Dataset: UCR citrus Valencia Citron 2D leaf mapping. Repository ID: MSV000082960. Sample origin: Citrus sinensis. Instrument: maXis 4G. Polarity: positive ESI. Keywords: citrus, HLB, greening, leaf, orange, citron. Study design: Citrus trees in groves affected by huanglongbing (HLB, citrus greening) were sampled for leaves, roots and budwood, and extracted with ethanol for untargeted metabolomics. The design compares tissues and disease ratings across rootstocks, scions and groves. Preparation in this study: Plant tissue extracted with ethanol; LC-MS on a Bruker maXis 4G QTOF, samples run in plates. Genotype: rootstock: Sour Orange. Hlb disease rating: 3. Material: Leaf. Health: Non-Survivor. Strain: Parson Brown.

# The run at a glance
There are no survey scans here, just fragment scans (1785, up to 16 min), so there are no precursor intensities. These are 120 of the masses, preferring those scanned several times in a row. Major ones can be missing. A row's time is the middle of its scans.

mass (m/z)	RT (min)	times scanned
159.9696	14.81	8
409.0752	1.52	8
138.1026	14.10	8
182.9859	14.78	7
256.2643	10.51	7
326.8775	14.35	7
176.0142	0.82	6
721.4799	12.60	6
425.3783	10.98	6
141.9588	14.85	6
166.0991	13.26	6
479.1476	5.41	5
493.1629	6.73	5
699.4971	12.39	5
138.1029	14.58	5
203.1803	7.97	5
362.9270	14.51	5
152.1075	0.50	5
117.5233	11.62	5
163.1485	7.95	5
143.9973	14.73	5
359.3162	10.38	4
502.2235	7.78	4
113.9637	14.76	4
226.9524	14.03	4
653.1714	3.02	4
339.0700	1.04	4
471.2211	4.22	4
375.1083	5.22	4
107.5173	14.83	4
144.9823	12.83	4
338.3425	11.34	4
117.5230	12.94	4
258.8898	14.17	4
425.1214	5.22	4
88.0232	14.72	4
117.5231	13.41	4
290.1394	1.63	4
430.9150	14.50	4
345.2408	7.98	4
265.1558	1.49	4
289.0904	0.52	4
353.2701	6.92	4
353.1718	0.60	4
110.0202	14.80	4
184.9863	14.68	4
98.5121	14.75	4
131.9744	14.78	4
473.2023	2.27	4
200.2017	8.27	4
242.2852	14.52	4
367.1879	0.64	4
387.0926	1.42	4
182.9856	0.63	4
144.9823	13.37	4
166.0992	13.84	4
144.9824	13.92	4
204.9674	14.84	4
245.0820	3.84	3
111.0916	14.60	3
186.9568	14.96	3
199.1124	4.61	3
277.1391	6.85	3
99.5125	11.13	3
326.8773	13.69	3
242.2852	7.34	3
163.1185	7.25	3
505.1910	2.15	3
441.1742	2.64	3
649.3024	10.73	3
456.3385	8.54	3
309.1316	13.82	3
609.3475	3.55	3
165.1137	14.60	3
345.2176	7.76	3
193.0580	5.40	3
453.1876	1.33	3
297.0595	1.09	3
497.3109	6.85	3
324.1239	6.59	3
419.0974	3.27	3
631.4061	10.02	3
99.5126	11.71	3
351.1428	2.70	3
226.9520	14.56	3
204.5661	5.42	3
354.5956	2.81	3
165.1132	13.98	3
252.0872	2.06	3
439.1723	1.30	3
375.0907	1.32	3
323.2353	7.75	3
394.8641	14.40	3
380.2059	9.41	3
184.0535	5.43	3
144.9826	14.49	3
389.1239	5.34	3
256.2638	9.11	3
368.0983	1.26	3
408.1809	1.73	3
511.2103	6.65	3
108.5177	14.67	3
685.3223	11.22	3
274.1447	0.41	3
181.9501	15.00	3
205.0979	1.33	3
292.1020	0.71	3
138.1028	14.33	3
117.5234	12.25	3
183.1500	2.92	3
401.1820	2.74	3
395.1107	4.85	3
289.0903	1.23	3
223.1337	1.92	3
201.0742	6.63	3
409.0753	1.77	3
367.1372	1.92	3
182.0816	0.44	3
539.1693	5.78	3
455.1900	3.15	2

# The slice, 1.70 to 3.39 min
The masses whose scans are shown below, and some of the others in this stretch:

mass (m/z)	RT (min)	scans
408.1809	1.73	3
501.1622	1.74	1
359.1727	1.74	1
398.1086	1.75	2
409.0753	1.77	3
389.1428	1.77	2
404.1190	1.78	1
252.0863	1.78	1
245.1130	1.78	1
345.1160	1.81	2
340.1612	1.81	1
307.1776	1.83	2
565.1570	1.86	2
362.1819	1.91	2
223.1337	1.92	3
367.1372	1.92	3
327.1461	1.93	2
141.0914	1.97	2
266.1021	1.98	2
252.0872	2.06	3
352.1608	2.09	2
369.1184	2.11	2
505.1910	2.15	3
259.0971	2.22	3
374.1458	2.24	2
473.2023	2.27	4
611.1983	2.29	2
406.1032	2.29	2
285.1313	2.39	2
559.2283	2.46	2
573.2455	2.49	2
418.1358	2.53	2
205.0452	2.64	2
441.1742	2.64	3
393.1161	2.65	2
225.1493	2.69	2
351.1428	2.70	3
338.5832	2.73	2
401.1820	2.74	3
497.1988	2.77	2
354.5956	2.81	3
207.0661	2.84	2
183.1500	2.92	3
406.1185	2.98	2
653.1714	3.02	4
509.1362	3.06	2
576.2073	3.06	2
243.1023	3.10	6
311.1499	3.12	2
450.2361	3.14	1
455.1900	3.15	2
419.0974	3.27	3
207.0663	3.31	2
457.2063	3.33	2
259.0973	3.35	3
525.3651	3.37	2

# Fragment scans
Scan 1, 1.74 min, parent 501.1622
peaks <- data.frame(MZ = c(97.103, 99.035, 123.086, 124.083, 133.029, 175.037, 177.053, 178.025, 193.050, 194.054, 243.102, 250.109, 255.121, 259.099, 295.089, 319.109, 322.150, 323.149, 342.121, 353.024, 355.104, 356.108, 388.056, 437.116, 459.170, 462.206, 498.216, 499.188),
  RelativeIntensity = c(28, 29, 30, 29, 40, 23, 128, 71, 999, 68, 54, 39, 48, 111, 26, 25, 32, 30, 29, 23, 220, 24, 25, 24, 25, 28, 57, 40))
C22H29O13+; most likely C22H28O13 as [M+H]+. No structure assigned.
Peak assignments: 355.104: C16H19O9+; 255.121: C13H19O5+; 243.102: C15H15O3+; 193.050: C10H9O4+; 177.053: C10H9O3+; 133.029: C8H5O2+

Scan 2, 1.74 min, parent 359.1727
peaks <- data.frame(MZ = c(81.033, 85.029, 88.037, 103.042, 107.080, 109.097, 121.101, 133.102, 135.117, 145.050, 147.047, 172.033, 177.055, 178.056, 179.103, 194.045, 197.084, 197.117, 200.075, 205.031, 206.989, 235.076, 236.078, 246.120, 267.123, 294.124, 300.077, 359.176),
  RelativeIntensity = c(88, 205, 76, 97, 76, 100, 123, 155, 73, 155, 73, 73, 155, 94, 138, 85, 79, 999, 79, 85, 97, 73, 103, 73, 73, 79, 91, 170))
Small ions: 135.117 C10H15+, 133.102 C10H13+, 107.080 C3H11N2O2+, 85.029 C4H5O2+.

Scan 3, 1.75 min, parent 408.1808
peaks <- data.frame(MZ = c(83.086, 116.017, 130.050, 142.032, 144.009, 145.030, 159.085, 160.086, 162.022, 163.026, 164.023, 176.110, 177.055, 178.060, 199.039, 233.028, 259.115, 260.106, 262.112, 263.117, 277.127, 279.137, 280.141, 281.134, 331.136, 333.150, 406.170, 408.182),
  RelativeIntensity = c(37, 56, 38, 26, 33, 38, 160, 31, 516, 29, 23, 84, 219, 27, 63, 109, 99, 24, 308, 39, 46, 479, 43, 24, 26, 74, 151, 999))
[M+H]+ of C16H29N3O7S; a weak lead is CCCC(CCO)SCC(NC(=O)CCC(N)C(=O)O)C(=O)NCC(=O)O or something close to it. Likely class: Carboxylic acids and derivatives.
Peak assignments: 408.182: C16H30N3O7S+ precursor; 333.150: C14H25N2O5S+ loss of C2H5NO2; 279.137: C11H23N2O4S+; 277.127: C12H21O7+; 262.112: C11H20NO4S+; 260.106: C10H18N3O3S+; 177.055: C10H9O3+; 176.110: C8H18NOS+; 162.022: C5H8NO3S+; 159.085: C8H15OS+; 142.032: C6H8NOS+; 130.050: C5H8NO3+; 116.017: C4H6NOS+; 83.086: C6H11+
Chance of each structure for C16H29N3O7S [M+H]+: CCCC(CCO)SCC(NC(=O)CCC(N)C(=O)O)C(=O)NCC(=O)O (0.23); other (0.77)

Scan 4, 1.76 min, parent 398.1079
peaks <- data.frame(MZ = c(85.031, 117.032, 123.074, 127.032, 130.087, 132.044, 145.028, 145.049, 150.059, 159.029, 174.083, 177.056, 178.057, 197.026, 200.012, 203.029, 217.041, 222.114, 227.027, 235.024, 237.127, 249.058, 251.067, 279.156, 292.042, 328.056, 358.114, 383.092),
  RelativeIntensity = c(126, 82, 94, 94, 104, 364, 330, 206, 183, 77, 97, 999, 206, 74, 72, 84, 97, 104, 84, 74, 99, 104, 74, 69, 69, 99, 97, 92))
Tentative composition C17H20NO10+.
Peak assignments: 249.058: C9H13O8+; 235.024: C11H7O6+; 222.114: C12H16NO3+; 177.056: C10H9O3+; 159.029: C6H7O5+; 145.049: C6H9O4+; 145.028: C9H5O2+; 132.044: C8H6NO+; 130.087: C6H12NO2+; 117.032: C8H5O+

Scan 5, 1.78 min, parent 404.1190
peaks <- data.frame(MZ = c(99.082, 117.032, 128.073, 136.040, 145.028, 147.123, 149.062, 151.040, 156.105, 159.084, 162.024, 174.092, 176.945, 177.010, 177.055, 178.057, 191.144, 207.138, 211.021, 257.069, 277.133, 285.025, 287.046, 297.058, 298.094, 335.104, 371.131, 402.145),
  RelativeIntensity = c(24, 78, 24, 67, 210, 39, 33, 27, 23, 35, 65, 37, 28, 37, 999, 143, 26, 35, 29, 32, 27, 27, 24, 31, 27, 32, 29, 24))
[M+NH4]+ of C16H18O11, probably O-Feruloylgalactaric acid, COc1cc(C=CC(=O)OC(C(=O)O)C(O)C(O)C(O)C(=O)O)ccc1O.
Peak assignments: 177.055: C10H9O3+ feruloyl acylium; 145.028: C9H5O2+; 117.032: C8H5O+
Chance of each structure for C16H18O11 [M+NH4]+: O-Feruloylgalactaric acid, COc1cc(C=CC(=O)OC(C(=O)O)C(O)C(O)C(O)C(=O)O)ccc1O (0.77); other (0.23)

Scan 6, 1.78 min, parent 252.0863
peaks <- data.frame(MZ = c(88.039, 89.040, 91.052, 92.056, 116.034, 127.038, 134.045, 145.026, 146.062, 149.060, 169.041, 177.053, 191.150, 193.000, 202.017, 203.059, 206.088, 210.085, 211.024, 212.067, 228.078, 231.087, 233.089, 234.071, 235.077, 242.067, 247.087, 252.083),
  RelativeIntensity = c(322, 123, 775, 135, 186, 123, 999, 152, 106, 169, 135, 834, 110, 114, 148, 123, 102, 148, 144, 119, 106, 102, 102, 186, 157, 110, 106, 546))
[M+H]+ of C12H13NO5; probably Phenylacetylaspartic acid, O=C(O)CC(NC(=O)Cc1ccccc1)C(=O)O or a near isomer.

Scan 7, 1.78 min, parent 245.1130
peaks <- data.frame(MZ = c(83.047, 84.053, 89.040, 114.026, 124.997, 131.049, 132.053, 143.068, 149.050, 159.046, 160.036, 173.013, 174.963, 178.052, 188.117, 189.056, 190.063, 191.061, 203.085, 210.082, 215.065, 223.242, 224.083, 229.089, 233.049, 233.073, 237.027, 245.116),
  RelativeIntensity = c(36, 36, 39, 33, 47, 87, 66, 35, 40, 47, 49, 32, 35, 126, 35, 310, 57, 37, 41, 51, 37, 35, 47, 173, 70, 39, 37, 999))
Tentative composition C13H18NaO3+. This ion alone may not settle the call.

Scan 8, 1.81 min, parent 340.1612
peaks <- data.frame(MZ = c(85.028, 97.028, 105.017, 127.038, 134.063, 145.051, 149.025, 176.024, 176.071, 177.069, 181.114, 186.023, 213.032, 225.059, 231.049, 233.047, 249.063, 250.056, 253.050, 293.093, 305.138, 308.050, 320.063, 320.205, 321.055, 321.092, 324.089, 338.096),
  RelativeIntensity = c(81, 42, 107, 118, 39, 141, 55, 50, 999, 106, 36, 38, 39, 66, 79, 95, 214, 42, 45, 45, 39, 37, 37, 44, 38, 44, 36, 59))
Tentative formulas, best first: C13H26NO9+ 0.19. Small ions: 105.017 C3H5O4+.

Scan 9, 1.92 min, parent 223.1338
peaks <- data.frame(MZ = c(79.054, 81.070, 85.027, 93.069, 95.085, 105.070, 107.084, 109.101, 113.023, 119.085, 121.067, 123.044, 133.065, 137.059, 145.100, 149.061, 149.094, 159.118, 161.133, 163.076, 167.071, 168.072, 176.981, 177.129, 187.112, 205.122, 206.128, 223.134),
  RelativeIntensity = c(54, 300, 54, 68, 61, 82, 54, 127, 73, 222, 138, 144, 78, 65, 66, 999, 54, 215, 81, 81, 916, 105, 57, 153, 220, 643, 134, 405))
Ion formula C13H19O3+; adduct and structure open.
Peak assignments: 223.134: C13H19O3+ precursor; 205.122: C13H17O2+ loss of H2O; 187.112: C13H15O+ loss of 2 H2O; 177.129: C12H17O+ loss of CH2O2; 167.071: C9H11O3+ loss of C4H8; 163.076: C10H11O2+ loss of C3H8O; 161.133: C12H17+ loss of CH2O3; 159.118: C12H15+ loss of CH2O2 + H2O; 149.061: C9H9O2+ loss of C4H10O; 145.100: C11H13+ loss of C2H6O3; 137.059: C8H9O2+ loss of C5H10O; 133.065: C9H9O+ loss of C4H10O2; 123.044: C7H7O2+; 119.085: C9H11+; 113.023: C5H5O3+; 109.101: C8H13+; 107.084: C8H11+; 105.070: C8H9+; 95.085: C7H11+; 93.069: C7H9+; 85.027: C4H5O2+; 81.070: C6H9+; 79.054: C6H7+

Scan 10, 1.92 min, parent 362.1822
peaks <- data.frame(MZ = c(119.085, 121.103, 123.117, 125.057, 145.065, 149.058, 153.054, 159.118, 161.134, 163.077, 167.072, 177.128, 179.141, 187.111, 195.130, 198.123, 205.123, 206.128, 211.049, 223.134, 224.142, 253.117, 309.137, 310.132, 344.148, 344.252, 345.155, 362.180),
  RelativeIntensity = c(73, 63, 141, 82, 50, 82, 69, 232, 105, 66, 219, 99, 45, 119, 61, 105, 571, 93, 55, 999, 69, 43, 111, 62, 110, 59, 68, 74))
Ion formula C16H28NO8+; adduct and structure open.
Peak assignments: 362.180: C16H28NO8+ precursor; 345.155: C16H25O8+ loss of NH3; 223.134: C13H19O3+; 205.123: C13H17O2+; 187.111: C13H15O+; 179.141: C12H19O+; 177.128: C12H17O+; 161.134: C12H17+; 159.118: C12H15+; 153.054: C8H9O3+; 145.065: C10H9O+; 123.117: C9H15+; 119.085: C9H11+

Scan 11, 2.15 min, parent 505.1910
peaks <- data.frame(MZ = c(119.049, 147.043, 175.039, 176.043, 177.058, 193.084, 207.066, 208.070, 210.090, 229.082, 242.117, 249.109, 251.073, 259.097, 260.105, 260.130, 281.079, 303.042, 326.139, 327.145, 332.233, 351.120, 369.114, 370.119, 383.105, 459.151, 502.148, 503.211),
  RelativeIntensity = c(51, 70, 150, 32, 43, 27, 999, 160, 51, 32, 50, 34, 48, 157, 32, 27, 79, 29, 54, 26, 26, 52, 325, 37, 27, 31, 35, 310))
C22H33O13+; most likely C22H32O13 as [M+H]+. No structure assigned.
Peak assignments: 369.114: C17H21O9+; 259.097: C15H15O4+; 207.066: C11H11O4+; 175.039: C10H7O3+; 147.043: C9H7O2+; 119.049: C8H7O+
Chance of each structure for C22H32O13 [M+H]+: COc1cc(C=CC(=O)OCC2OC(OCC(O)C(C)(O)CO)C(O)C(O)C2O)cc(OC)c1O (0.25); COc1cc(C=CC(=O)OCC2OC(OCC(C)(O)C(O)CO)C(O)C(O)C2O)cc(OC)c1O (0.10); other (0.65)

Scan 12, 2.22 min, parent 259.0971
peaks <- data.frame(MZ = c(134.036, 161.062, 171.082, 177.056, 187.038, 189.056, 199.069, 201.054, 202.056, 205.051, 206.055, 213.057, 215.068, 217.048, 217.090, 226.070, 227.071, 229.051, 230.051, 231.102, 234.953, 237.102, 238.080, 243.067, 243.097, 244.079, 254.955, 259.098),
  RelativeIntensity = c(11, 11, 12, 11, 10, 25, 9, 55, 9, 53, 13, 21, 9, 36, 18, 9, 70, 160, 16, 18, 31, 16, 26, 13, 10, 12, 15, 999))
Ion formula C15H15O4+; adduct and structure open. Possibly formed in the source.
Peak assignments: 259.098: C15H15O4+ precursor; 243.067: C14H11O4+ loss of CH4; 231.102: C14H15O3+ loss of CO; 229.051: C13H9O4+ loss of C2H6; 227.071: C14H11O3+ loss of CH4O; 217.048: C12H9O4+ loss of C3H6; 215.068: C13H11O3+ loss of C2H4O; 205.051: C11H9O4+ loss of C4H6; 201.054: C12H9O3+ loss of C3H6O; 189.056: C11H9O3+ loss of C4H6O; 187.038: C11H7O3+ loss of C4H8O

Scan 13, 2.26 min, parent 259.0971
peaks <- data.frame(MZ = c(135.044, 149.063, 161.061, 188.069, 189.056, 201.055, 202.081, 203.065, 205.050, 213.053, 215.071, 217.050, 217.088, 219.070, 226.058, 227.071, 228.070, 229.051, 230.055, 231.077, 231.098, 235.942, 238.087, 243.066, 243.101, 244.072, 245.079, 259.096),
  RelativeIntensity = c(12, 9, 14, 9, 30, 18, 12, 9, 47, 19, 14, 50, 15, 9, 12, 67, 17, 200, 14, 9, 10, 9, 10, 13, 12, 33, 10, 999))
Ion formula C15H15O4+; adduct and structure open. Possibly formed in the source.
Peak assignments: 259.096: C15H15O4+ precursor; 245.079: C14H13O4+ loss of CH2; 243.066: C14H11O4+ loss of CH4; 229.051: C13H9O4+ loss of C2H6; 227.071: C14H11O3+ loss of CH4O; 217.050: C12H9O4+ loss of C3H6; 215.071: C13H11O3+ loss of C2H4O; 213.053: C13H9O3+ loss of C2H6O; 205.050: C11H9O4+ loss of C4H6; 201.055: C12H9O3+ loss of C3H6O; 189.056: C11H9O3+ loss of C4H6O; 161.061: C10H9O2+ loss of C5H6O2; 135.044: C8H7O2+

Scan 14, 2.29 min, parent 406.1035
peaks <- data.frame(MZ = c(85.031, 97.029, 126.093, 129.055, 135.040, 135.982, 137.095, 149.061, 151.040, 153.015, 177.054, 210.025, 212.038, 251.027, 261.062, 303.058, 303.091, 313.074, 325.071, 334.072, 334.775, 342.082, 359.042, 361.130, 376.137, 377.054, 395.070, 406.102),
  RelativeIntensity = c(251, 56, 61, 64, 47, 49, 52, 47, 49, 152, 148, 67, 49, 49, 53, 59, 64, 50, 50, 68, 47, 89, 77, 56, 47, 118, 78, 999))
Ion C16H19F3N3O4S+; neutral C16H18F3N3O4S, RDBE 8; structure open.
Peak assignments: 406.102: C16H19F3N3O4S+ precursor; 334.072: C14H15F3NO3S+ loss of C2H4N2O; 303.091: C16H13F2N2O2+; 261.062: C14H8F3N2+; 149.061: C6H10FO3+; 137.095: C9H13O+; 129.055: C6H9O3+

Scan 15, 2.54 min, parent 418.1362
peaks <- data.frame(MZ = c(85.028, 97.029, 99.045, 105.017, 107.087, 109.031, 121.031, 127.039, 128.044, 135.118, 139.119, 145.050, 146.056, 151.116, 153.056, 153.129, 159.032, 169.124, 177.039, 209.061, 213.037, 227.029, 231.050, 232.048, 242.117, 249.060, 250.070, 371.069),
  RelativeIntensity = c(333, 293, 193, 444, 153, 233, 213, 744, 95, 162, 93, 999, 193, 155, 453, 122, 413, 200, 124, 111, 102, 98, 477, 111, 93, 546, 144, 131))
Ion formula C17H24NO11+; adduct and structure open.
Peak assignments: 250.070: C12H12NO5+; 249.060: C9H13O8+; 242.117: C15H16NO2+; 231.050: C9H11O7+; 209.061: C14H9O2+; 177.039: C6H9O6+; 153.056: C8H9O3+; 145.050: C6H9O4+; 135.118: C10H15+; 127.039: C6H7O3+; 107.087: C8H11+; 105.017: C3H5O4+; 99.045: C5H7O2+; 97.029: C5H5O2+; 85.028: C4H5O2+

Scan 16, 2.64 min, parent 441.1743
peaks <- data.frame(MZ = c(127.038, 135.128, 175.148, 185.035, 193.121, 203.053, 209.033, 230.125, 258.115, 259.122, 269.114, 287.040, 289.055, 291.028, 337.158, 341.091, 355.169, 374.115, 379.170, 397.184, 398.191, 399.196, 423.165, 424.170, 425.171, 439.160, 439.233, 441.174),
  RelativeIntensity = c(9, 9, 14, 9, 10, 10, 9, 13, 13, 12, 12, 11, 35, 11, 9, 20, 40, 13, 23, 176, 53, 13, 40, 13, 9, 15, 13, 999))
C19H30NaO10+; most likely C19H30O10 as [M+Na]+. No structure assigned.
Peak assignments: 441.174: C19H30NaO10+ precursor; 423.165: C19H28NaO9+ loss of H2O; 397.184: C18H30NaO8+ loss of CO2; 379.170: C18H28NaO7+ loss of CH2O3; 287.040: C11H11O9+; 175.148: C13H19+; 127.038: C6H7O3+

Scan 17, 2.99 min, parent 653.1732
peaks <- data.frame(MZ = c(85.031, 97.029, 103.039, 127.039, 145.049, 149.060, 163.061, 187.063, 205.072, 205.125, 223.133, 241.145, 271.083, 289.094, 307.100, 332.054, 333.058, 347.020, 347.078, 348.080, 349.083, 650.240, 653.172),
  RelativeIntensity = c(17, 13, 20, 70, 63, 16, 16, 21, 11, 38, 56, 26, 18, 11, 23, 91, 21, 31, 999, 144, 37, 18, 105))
Ion formula C29H33O17+; adduct and structure open.
Peak assignments: 653.172: C29H33O17+ precursor; 347.078: C17H15O8+; 223.133: C13H19O3+; 145.049: C6H9O4+; 127.039: C6H7O3+

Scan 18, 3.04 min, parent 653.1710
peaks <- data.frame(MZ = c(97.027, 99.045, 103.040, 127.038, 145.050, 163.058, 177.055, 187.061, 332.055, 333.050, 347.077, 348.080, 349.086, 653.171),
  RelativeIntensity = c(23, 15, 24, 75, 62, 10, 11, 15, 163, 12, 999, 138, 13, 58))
Ion formula C29H33O17+; adduct and structure open.
Peak assignments: 653.171: C29H33O17+ precursor; 347.077: C17H15O8+; 145.050: C6H9O4+; 127.038: C6H7O3+

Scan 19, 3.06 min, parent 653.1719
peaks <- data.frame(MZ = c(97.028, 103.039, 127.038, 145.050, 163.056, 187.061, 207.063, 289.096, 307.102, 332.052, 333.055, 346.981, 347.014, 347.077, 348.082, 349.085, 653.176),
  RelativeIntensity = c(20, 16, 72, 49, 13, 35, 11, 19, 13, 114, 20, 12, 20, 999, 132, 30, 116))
Ion formula C29H33O17+; adduct and structure open.
Peak assignments: 653.176: C29H33O17+ precursor; 347.077: C17H15O8+; 145.050: C6H9O4+; 127.038: C6H7O3+

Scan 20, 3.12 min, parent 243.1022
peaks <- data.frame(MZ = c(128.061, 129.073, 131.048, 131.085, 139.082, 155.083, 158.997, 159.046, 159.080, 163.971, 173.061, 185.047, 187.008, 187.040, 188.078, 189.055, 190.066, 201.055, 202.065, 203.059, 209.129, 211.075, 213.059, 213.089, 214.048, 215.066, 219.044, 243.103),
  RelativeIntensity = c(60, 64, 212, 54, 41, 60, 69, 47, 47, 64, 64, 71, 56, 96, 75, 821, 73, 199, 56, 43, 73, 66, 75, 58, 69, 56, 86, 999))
Ion formula C15H15O3+; adduct and structure open.
Peak assignments: 243.103: C15H15O3+ precursor; 213.089: C14H13O2+ loss of CH2O; 211.075: C14H11O2+ loss of CH4O; 201.055: C12H9O3+ loss of C3H6; 189.055: C11H9O3+ loss of C4H6; 187.040: C11H7O3+ loss of C4H8; 173.061: C11H9O2+ loss of C4H6O; 159.080: C11H11O+ loss of C4H4O2; 131.085: C10H11+; 131.048: C9H7O+
Chance of each structure for C15H16O4 [M+H-H2O]+: Auraptenol, C=C(C)C(O)Cc1c(OC)ccc2ccc(=O)oc12 (0.15); other (0.85)

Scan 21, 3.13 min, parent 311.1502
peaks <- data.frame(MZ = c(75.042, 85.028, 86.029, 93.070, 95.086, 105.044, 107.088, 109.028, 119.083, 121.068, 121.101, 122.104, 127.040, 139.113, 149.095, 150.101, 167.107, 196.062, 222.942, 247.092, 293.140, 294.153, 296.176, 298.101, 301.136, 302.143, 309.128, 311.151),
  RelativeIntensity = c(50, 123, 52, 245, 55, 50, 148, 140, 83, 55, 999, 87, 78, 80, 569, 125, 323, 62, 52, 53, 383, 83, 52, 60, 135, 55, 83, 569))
Ion formula C16H23O6+; adduct and structure open.
Peak assignments: 311.151: C16H23O6+ precursor; 293.140: C16H21O5+ loss of H2O; 167.107: C10H15O2+; 149.095: C10H13O+; 139.113: C9H15O+; 127.040: C6H7O3+; 121.101: C9H13+; 109.028: C6H5O2+; 95.086: C7H11+; 93.070: C7H9+; 85.028: C4H5O2+

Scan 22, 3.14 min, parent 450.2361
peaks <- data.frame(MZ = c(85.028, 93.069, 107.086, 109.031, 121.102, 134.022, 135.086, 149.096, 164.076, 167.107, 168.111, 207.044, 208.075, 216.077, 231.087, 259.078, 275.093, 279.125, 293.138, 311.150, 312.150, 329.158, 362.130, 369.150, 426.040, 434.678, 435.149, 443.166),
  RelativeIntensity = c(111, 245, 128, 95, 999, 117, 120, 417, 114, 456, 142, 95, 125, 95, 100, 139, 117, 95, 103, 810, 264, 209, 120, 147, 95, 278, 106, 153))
C20H36NO10+; most likely C20H32O10 as [M+NH4]+. No structure assigned. This scan alone may not settle the call.
Peak assignments: 329.158: C16H25O7+; 231.087: C10H15O6+; 208.075: C14H10NO+; 167.107: C10H15O2+; 149.096: C10H13O+; 121.102: C9H13+; 107.086: C8H11+; 93.069: C7H9+; 85.028: C4H5O2+
Chance of each structure for C20H32O10 [M+NH4]+: C=CC(C)(O)CCC=C(C)C(=O)OCC1OC(OC(C)(C)C(=O)O)C(O)C(O)C1O (0.19); other (0.81)

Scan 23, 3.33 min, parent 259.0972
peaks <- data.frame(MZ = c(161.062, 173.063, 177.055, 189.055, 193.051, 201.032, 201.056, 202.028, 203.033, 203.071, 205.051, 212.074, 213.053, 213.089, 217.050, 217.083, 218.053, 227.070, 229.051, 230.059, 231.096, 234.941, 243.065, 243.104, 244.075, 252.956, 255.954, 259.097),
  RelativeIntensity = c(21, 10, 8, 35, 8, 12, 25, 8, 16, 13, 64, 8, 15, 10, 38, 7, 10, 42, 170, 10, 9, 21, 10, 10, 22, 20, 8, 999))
Ion formula C15H15O4+; adduct and structure open.
Peak assignments: 259.097: C15H15O4+ precursor; 243.065: C14H11O4+ loss of CH4; 229.051: C13H9O4+ loss of C2H6; 227.070: C14H11O3+ loss of CH4O; 217.050: C12H9O4+ loss of C3H6; 213.089: C14H13O2+ loss of CH2O2; 213.053: C13H9O3+ loss of C2H6O; 205.051: C11H9O4+ loss of C4H6; 203.071: C12H11O3+ loss of C3H4O; 203.033: C11H7O4+ loss of C4H8; 201.056: C12H9O3+ loss of C3H6O; 193.051: C10H9O4+ loss of C5H6; 189.055: C11H9O3+ loss of C4H6O; 177.055: C10H9O3+ loss of C5H6O

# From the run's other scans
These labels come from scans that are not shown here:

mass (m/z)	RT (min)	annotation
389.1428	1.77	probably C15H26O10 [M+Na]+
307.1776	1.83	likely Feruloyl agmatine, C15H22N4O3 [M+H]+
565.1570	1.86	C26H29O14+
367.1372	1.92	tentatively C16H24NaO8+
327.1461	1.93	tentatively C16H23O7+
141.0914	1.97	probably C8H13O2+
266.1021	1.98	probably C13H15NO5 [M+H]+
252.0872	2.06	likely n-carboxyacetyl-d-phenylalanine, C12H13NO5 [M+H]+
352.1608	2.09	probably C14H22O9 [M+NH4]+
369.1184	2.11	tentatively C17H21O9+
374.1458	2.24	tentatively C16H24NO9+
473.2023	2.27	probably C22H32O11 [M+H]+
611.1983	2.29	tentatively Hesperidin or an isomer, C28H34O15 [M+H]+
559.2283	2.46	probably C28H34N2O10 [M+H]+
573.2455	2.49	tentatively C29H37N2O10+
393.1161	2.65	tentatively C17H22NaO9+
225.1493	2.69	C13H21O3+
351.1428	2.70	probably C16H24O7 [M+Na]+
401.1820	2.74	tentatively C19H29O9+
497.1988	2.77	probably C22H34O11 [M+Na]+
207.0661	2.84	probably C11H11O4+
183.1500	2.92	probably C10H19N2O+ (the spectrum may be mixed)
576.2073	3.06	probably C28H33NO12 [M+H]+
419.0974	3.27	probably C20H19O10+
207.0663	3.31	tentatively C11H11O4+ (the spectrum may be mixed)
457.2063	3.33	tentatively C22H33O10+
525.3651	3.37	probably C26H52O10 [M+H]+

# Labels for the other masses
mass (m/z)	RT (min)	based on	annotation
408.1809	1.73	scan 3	tentatively CCCC(CCO)SCC(NC(=O)CCC(N)C(=O)O)C(=O)NCC(=O)O or an isomer, C16H29N3O7S [M+H]+
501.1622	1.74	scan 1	probably C22H28O13 [M+H]+
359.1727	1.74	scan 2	no label
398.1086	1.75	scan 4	tentatively C17H20NO10+
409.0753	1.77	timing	probably [M+Na]+ of the molecule that gives 404.1190 (likely O-Feruloylgalactaric acid)
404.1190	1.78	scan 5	likely O-Feruloylgalactaric acid, C16H18O11 [M+NH4]+
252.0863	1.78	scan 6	likely Phenylacetylaspartic acid or an isomer, C12H13NO5 [M+H]+
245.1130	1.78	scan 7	tentatively C13H18NaO3+
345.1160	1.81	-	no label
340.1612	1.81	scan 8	no label
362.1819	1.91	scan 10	C16H28NO8+
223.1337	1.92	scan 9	C13H19O3+
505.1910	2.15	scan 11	probably C22H32O13 [M+H]+
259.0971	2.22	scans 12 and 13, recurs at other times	C15H15O4+ (perhaps background, or a peak's tail)
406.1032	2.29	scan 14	C16H19F3N3O4S+
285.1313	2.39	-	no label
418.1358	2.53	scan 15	C17H24NO11+
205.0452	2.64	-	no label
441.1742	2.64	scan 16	probably C19H30O10 [M+Na]+
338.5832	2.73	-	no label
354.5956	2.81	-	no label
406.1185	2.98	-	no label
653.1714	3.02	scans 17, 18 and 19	C29H33O17+
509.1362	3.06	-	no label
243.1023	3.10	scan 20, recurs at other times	C15H15O3+ (perhaps background, or a peak's tail)
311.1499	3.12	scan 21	C16H23O6+
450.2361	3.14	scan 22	probably C20H32O10 [M+NH4]+
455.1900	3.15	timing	probably [M+Na]+ of the molecule that gives 450.2361 (C20H32O10)
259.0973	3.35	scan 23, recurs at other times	C15H15O4+ (perhaps background, or a peak's tail)

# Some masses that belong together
- At 1.78 min, 2 masses probably come from one molecule, likely O-Feruloylgalactaric acid (C16H18O11): 404.1190 [M+NH4]+ and 409.0753 [M+Na]+.
- At 3.14 min, 2 masses probably come from one molecule, C20H32O10: 450.2361 [M+NH4]+ and 455.1900 [M+Na]+.